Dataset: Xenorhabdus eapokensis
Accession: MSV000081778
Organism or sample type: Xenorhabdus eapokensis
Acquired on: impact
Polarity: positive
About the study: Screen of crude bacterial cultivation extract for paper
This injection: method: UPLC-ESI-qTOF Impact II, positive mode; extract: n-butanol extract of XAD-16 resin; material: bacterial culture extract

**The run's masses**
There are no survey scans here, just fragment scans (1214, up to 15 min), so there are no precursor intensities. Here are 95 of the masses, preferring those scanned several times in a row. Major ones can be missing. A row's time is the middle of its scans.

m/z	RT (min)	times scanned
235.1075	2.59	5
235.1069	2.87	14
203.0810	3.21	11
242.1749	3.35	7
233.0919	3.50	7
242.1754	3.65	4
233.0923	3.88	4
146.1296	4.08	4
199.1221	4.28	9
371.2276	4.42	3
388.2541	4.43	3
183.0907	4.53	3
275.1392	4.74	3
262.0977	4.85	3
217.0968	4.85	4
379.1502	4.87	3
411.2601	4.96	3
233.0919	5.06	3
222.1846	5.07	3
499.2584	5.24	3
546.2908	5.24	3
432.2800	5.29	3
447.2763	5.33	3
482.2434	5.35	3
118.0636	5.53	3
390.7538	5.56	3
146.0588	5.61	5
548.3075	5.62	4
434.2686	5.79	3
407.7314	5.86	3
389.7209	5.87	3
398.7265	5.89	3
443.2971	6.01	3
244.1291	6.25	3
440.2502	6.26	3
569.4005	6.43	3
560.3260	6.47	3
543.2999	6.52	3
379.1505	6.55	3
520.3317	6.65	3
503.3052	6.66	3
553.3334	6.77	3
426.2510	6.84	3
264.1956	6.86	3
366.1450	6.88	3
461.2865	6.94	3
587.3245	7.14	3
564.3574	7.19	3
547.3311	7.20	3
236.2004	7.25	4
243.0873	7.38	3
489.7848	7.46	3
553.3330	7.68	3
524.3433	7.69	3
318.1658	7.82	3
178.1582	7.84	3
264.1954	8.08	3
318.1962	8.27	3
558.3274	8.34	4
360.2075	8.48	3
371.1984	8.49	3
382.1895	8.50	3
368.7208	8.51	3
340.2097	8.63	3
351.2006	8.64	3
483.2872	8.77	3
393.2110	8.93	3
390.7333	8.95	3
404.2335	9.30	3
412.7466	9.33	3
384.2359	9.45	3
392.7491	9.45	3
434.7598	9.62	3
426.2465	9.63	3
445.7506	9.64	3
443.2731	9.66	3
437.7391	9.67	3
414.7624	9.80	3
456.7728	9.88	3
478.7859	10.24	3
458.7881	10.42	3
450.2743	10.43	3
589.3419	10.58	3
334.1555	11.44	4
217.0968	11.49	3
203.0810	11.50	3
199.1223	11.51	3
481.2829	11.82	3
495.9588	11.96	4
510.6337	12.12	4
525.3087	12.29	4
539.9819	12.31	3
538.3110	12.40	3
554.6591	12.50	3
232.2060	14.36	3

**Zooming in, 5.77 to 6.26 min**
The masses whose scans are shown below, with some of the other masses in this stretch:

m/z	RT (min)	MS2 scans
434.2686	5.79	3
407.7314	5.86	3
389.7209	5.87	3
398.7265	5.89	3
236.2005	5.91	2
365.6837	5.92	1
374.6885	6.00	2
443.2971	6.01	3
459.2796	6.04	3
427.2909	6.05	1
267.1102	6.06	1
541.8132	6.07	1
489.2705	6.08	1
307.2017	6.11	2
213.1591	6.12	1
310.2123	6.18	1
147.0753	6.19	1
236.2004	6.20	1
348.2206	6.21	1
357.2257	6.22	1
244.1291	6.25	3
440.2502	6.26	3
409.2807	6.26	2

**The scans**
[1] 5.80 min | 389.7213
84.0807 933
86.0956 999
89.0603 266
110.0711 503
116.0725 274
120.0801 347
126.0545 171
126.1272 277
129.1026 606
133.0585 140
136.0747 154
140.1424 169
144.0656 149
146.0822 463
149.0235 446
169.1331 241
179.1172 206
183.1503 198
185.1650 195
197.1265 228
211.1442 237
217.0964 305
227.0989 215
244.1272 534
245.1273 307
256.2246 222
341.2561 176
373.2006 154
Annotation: Small ions: 140.1424 C9H18N+, 126.1272 C8H16N+, 89.0603 C4H9O2+, 86.0956 C5H12N+, 84.0807 C5H10N+. Formula: undetermined. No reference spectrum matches.

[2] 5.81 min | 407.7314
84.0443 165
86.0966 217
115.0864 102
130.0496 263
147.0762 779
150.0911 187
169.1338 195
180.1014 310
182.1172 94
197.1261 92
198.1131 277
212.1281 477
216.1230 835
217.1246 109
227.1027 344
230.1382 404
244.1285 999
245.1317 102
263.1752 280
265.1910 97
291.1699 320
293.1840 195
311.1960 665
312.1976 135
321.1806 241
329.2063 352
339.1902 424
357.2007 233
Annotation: Small ions: 115.0864 C5H11N2O+, 86.0966 C5H12N+. Formula: undetermined. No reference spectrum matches.

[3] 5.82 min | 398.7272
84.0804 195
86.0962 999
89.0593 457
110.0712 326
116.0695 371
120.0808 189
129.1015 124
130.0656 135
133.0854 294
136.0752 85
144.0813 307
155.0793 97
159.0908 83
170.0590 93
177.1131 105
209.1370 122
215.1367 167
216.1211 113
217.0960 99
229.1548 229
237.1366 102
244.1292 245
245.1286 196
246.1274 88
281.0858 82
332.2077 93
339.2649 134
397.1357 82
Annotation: Small ions: 130.0656 C9H8N+, 120.0808 C8H10N+, 116.0695 C5H10NO2+, 89.0593 C4H9O2+, 86.0962 C5H12N+, 84.0804 C5H10N+. Formula: undetermined. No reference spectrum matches.

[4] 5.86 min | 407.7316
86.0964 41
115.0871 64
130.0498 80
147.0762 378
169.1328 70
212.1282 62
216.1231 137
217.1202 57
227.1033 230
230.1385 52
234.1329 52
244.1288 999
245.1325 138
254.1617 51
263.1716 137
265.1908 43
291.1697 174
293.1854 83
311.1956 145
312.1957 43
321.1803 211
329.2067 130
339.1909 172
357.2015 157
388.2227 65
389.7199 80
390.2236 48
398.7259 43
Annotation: Small ions: 130.0498 C5H8NO3+, 115.0871 C5H11N2O+. Formula: undetermined. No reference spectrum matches.

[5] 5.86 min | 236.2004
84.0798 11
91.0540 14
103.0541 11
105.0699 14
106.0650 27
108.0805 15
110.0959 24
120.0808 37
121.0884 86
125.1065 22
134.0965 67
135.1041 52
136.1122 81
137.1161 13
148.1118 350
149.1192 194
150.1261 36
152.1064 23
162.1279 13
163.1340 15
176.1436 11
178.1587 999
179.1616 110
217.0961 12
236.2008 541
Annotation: Composition C15H26NO+; not identified further.
Fragment ions:
- m/z 236.2008 precursor
- m/z 178.1587 C12H20N+ (loss of C3H6O)
- m/z 148.1118 C10H14N+ (loss of C5H12O)
- m/z 136.1122 C9H14N+

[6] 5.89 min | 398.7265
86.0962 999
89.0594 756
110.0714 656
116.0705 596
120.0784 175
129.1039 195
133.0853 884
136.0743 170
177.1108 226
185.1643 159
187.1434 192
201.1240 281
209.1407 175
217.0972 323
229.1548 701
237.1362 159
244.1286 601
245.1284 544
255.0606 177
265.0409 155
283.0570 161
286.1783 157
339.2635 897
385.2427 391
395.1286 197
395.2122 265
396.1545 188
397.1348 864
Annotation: Small ions: 116.0705 C5H10NO2+, 89.0594 C4H9O2+, 86.0962 C5H12N+. Formula: undetermined. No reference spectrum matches.

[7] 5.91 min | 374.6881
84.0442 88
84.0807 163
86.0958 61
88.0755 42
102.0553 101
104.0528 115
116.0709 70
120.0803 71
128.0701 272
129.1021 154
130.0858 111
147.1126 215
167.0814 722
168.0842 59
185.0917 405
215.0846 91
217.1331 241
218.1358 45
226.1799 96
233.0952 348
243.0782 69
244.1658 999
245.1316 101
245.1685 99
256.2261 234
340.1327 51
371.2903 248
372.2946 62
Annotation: Small ions: 116.0709 C5H10NO2+, 102.0553 C4H8NO2+, 86.0958 C5H12N+, 84.0807 C5H10N+. Formula: undetermined. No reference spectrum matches.

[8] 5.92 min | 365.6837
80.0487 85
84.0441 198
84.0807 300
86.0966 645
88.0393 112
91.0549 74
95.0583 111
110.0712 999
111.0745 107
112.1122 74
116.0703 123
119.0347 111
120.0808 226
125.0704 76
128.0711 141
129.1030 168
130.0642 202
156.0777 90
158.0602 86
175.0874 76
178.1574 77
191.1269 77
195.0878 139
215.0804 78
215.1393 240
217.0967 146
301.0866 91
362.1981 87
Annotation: Small ions: 120.0808 C8H10N+, 116.0703 C5H10NO2+, 112.1122 C7H14N+, 91.0549 C7H7+, 88.0393 C3H6NO2+, 86.0966 C5H12N+, 84.0807 C5H10N+. Formula: undetermined. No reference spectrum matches.

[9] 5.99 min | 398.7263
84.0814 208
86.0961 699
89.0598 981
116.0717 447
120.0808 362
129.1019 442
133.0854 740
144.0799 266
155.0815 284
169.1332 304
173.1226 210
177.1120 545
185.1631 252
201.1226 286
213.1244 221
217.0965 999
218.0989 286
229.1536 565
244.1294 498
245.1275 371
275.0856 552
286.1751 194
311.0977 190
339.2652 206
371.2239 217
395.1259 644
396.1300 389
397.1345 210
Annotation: Small ions: 120.0808 C8H10N+, 116.0717 C5H10NO2+, 89.0598 C4H9O2+, 86.0961 C5H12N+, 84.0814 C5H10N+. Formula: undetermined. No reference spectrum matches.

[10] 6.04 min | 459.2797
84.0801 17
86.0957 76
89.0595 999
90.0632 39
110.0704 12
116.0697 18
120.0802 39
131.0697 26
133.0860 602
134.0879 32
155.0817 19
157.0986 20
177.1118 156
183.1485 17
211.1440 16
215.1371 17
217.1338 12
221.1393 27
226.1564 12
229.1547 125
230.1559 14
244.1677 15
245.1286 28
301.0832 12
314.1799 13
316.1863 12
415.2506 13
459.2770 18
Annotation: Likely decaethylene glycol, OCCOCCOCCOCCOCCOCCOCCOCCOCCOCCO (C20H42O11, [M+H]+). Class: Organooxygen compounds.
Fragment ions:
- m/z 459.2770 precursor
- m/z 89.0595 C4H9O2+ (*CCOCCO)
Structure candidates for C20H42O11 [M+H]+, most likely first:
- decaethylene glycol, OCCOCCOCCOCCOCCOCCOCCOCCOCCOCCO (87%)
- not listed (13%)

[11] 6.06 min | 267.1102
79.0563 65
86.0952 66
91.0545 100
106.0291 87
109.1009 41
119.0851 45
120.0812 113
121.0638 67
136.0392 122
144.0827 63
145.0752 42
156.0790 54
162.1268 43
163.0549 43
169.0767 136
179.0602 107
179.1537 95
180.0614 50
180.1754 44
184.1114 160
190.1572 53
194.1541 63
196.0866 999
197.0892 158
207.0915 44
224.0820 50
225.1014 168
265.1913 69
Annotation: Precursor loses C2H2O to 225.1014. Small ions: 120.0812 C8H10N+, 91.0545 C7H7+, 86.0952 C5H12N+. Tentative formulas, best first: C16H15N2O2+, score 0.20. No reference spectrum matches.

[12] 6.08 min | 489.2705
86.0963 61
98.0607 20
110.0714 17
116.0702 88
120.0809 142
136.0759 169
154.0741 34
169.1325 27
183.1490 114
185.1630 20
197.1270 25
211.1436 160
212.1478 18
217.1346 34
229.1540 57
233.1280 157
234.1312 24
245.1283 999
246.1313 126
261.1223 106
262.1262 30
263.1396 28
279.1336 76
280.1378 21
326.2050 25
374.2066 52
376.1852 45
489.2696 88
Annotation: Tentatively CC(C)CC(N)C(=O)N1CCCC1C(=O)NC(Cc1ccc(O)cc1)C(=O)N1CCCC1C(=O)O or a related isomer (C25H36N4O6, [M+H]+). Class: Polypeptides.
Fragment ions:
- m/z 489.2696 precursor
- m/z 376.1852 C19H26N3O5+
- m/z 374.2066 C20H28N3O4+
- m/z 279.1336 C14H19N2O4+
- m/z 261.1223 C14H17N2O3+
- m/z 245.1283 C14H17N2O2+
- m/z 233.1280 C13H17N2O2+
- m/z 229.1540 C11H21N2O3+
- m/z 211.1436 C11H19N2O2+
- m/z 183.1490 C10H19N2O+
- m/z 136.0759 C8H10NO+
- m/z 120.0809 C8H10N+
- m/z 116.0702 C5H10NO2+
- m/z 86.0963 C5H12N+
Structure candidates for C25H36N4O6 [M+H]+, most likely first:
- CC(C)CC(N)C(=O)N1CCCC1C(=O)NC(Cc1ccc(O)cc1)C(=O)N1CCCC1C(=O)O (18%)
- CCC(C)C(N)C(=O)N1CCCC1C(=O)NC(Cc1ccc(O)cc1)C(=O)N1CCCC1C(=O)O (in silico) (4%)
- not listed (78%)

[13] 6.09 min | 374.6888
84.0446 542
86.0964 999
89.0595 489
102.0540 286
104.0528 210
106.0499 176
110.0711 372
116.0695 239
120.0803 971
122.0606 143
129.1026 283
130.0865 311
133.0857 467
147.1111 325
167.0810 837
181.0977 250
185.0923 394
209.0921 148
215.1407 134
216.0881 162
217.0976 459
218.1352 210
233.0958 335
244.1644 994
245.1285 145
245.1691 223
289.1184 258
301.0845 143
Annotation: Small ions: 147.1111 C6H15N2O2+, 116.0695 C5H10NO2+, 106.0499 C3H8NO3+, 102.0540 C4H8NO2+, 89.0595 C4H9O2+, 86.0964 C5H12N+, 84.0446 C4H6NO+. Formula: undetermined. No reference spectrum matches.

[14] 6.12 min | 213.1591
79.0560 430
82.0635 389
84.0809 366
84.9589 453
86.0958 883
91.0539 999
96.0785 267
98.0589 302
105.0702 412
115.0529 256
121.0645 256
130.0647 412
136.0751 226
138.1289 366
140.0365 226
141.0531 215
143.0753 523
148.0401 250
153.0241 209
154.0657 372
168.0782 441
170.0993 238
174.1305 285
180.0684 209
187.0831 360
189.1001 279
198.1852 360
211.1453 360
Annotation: Best ion formula, uncertain: C11H21N2O2+. Some main peaks are unassigned, so the spectrum may be mixed.

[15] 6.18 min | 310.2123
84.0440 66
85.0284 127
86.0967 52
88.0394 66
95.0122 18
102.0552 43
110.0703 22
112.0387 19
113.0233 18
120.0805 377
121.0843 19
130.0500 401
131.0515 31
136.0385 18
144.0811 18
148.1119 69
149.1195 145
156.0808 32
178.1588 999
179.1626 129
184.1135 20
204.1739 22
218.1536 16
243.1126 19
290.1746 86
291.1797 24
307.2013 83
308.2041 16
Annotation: Small ions: 88.0394 C3H6NO2+, 86.0967 C5H12N+. Formula: undetermined. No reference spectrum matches.

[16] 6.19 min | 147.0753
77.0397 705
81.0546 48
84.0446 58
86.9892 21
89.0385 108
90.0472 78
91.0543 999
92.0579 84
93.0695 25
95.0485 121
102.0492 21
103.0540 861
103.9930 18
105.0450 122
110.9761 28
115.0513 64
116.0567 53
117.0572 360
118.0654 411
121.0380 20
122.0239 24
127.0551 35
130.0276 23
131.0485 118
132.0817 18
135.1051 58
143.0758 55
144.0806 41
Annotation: Small ions: 84.0446 C4H6NO+. Formula: undetermined. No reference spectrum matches.

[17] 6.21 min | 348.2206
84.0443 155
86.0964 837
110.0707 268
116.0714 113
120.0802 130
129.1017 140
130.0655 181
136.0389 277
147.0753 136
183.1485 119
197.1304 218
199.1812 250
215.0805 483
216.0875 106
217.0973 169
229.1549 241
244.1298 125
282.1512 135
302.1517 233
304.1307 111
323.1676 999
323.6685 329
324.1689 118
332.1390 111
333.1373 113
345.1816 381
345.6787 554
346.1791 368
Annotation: Small ions: 147.0753 C5H11N2O3+, 130.0655 C9H8N+, 116.0714 C5H10NO2+, 86.0964 C5H12N+. Formula: undetermined. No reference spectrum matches.

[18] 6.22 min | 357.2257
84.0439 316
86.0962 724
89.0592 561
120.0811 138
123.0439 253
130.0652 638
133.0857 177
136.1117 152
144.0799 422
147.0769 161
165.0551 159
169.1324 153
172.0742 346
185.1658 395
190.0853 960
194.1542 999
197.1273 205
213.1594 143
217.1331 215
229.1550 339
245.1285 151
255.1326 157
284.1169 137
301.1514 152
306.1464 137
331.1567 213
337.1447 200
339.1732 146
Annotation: Small ions: 130.0652 C9H8N+, 120.0811 C8H10N+, 89.0592 C4H9O2+, 86.0962 C5H12N+. Formula: undetermined. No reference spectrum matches.

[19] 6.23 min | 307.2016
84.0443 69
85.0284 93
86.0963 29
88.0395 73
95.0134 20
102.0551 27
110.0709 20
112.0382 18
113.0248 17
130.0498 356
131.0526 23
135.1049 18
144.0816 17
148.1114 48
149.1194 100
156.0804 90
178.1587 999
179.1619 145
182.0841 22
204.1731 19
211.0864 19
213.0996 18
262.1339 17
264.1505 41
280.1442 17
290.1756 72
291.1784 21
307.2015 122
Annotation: Precursor loses C5H7NO3 to 178.1587. Tentative formulas, best first: C17H27N2O3+, score 0.82. The first would be C17H26N2O3 as [M+H]+. Assuming C17H27N2O3+: peaks explained: 290.1756 C17H24NO3+, 178.1587 C12H20N+, 156.0804 C11H10N+, 148.1114 C10H14N+, 130.0498 C5H8NO3+, 88.0395 C3H6NO2+, 85.0284 C4H5O2+, 84.0443 C4H6NO+. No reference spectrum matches.

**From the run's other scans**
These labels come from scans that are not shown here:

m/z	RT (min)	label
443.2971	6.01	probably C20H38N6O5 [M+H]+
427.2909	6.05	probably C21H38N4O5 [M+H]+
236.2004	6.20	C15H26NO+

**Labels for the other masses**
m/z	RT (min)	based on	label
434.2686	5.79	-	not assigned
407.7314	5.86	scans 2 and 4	not assigned
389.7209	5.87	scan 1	not assigned
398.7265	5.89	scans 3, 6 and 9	not assigned
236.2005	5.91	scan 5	C15H26NO+
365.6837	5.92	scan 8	not assigned
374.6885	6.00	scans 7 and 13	not assigned
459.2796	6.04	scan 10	likely decaethylene glycol, C20H42O11 [M+H]+, usually a lab contaminant
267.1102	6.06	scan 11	not assigned
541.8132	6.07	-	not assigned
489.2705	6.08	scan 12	tentatively CC(C)CC(N)C(=O)N1CCCC1C(=O)NC(Cc1ccc(O)cc1)C(=O)N1CCCC1C(=O)O or an isomer, C25H36N4O6 [M+H]+
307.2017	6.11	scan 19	not assigned
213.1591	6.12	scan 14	tentatively C11H21N2O2+ (the spectrum may be mixed)
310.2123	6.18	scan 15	not assigned
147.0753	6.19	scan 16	not assigned
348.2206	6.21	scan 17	not assigned
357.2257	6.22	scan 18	not assigned
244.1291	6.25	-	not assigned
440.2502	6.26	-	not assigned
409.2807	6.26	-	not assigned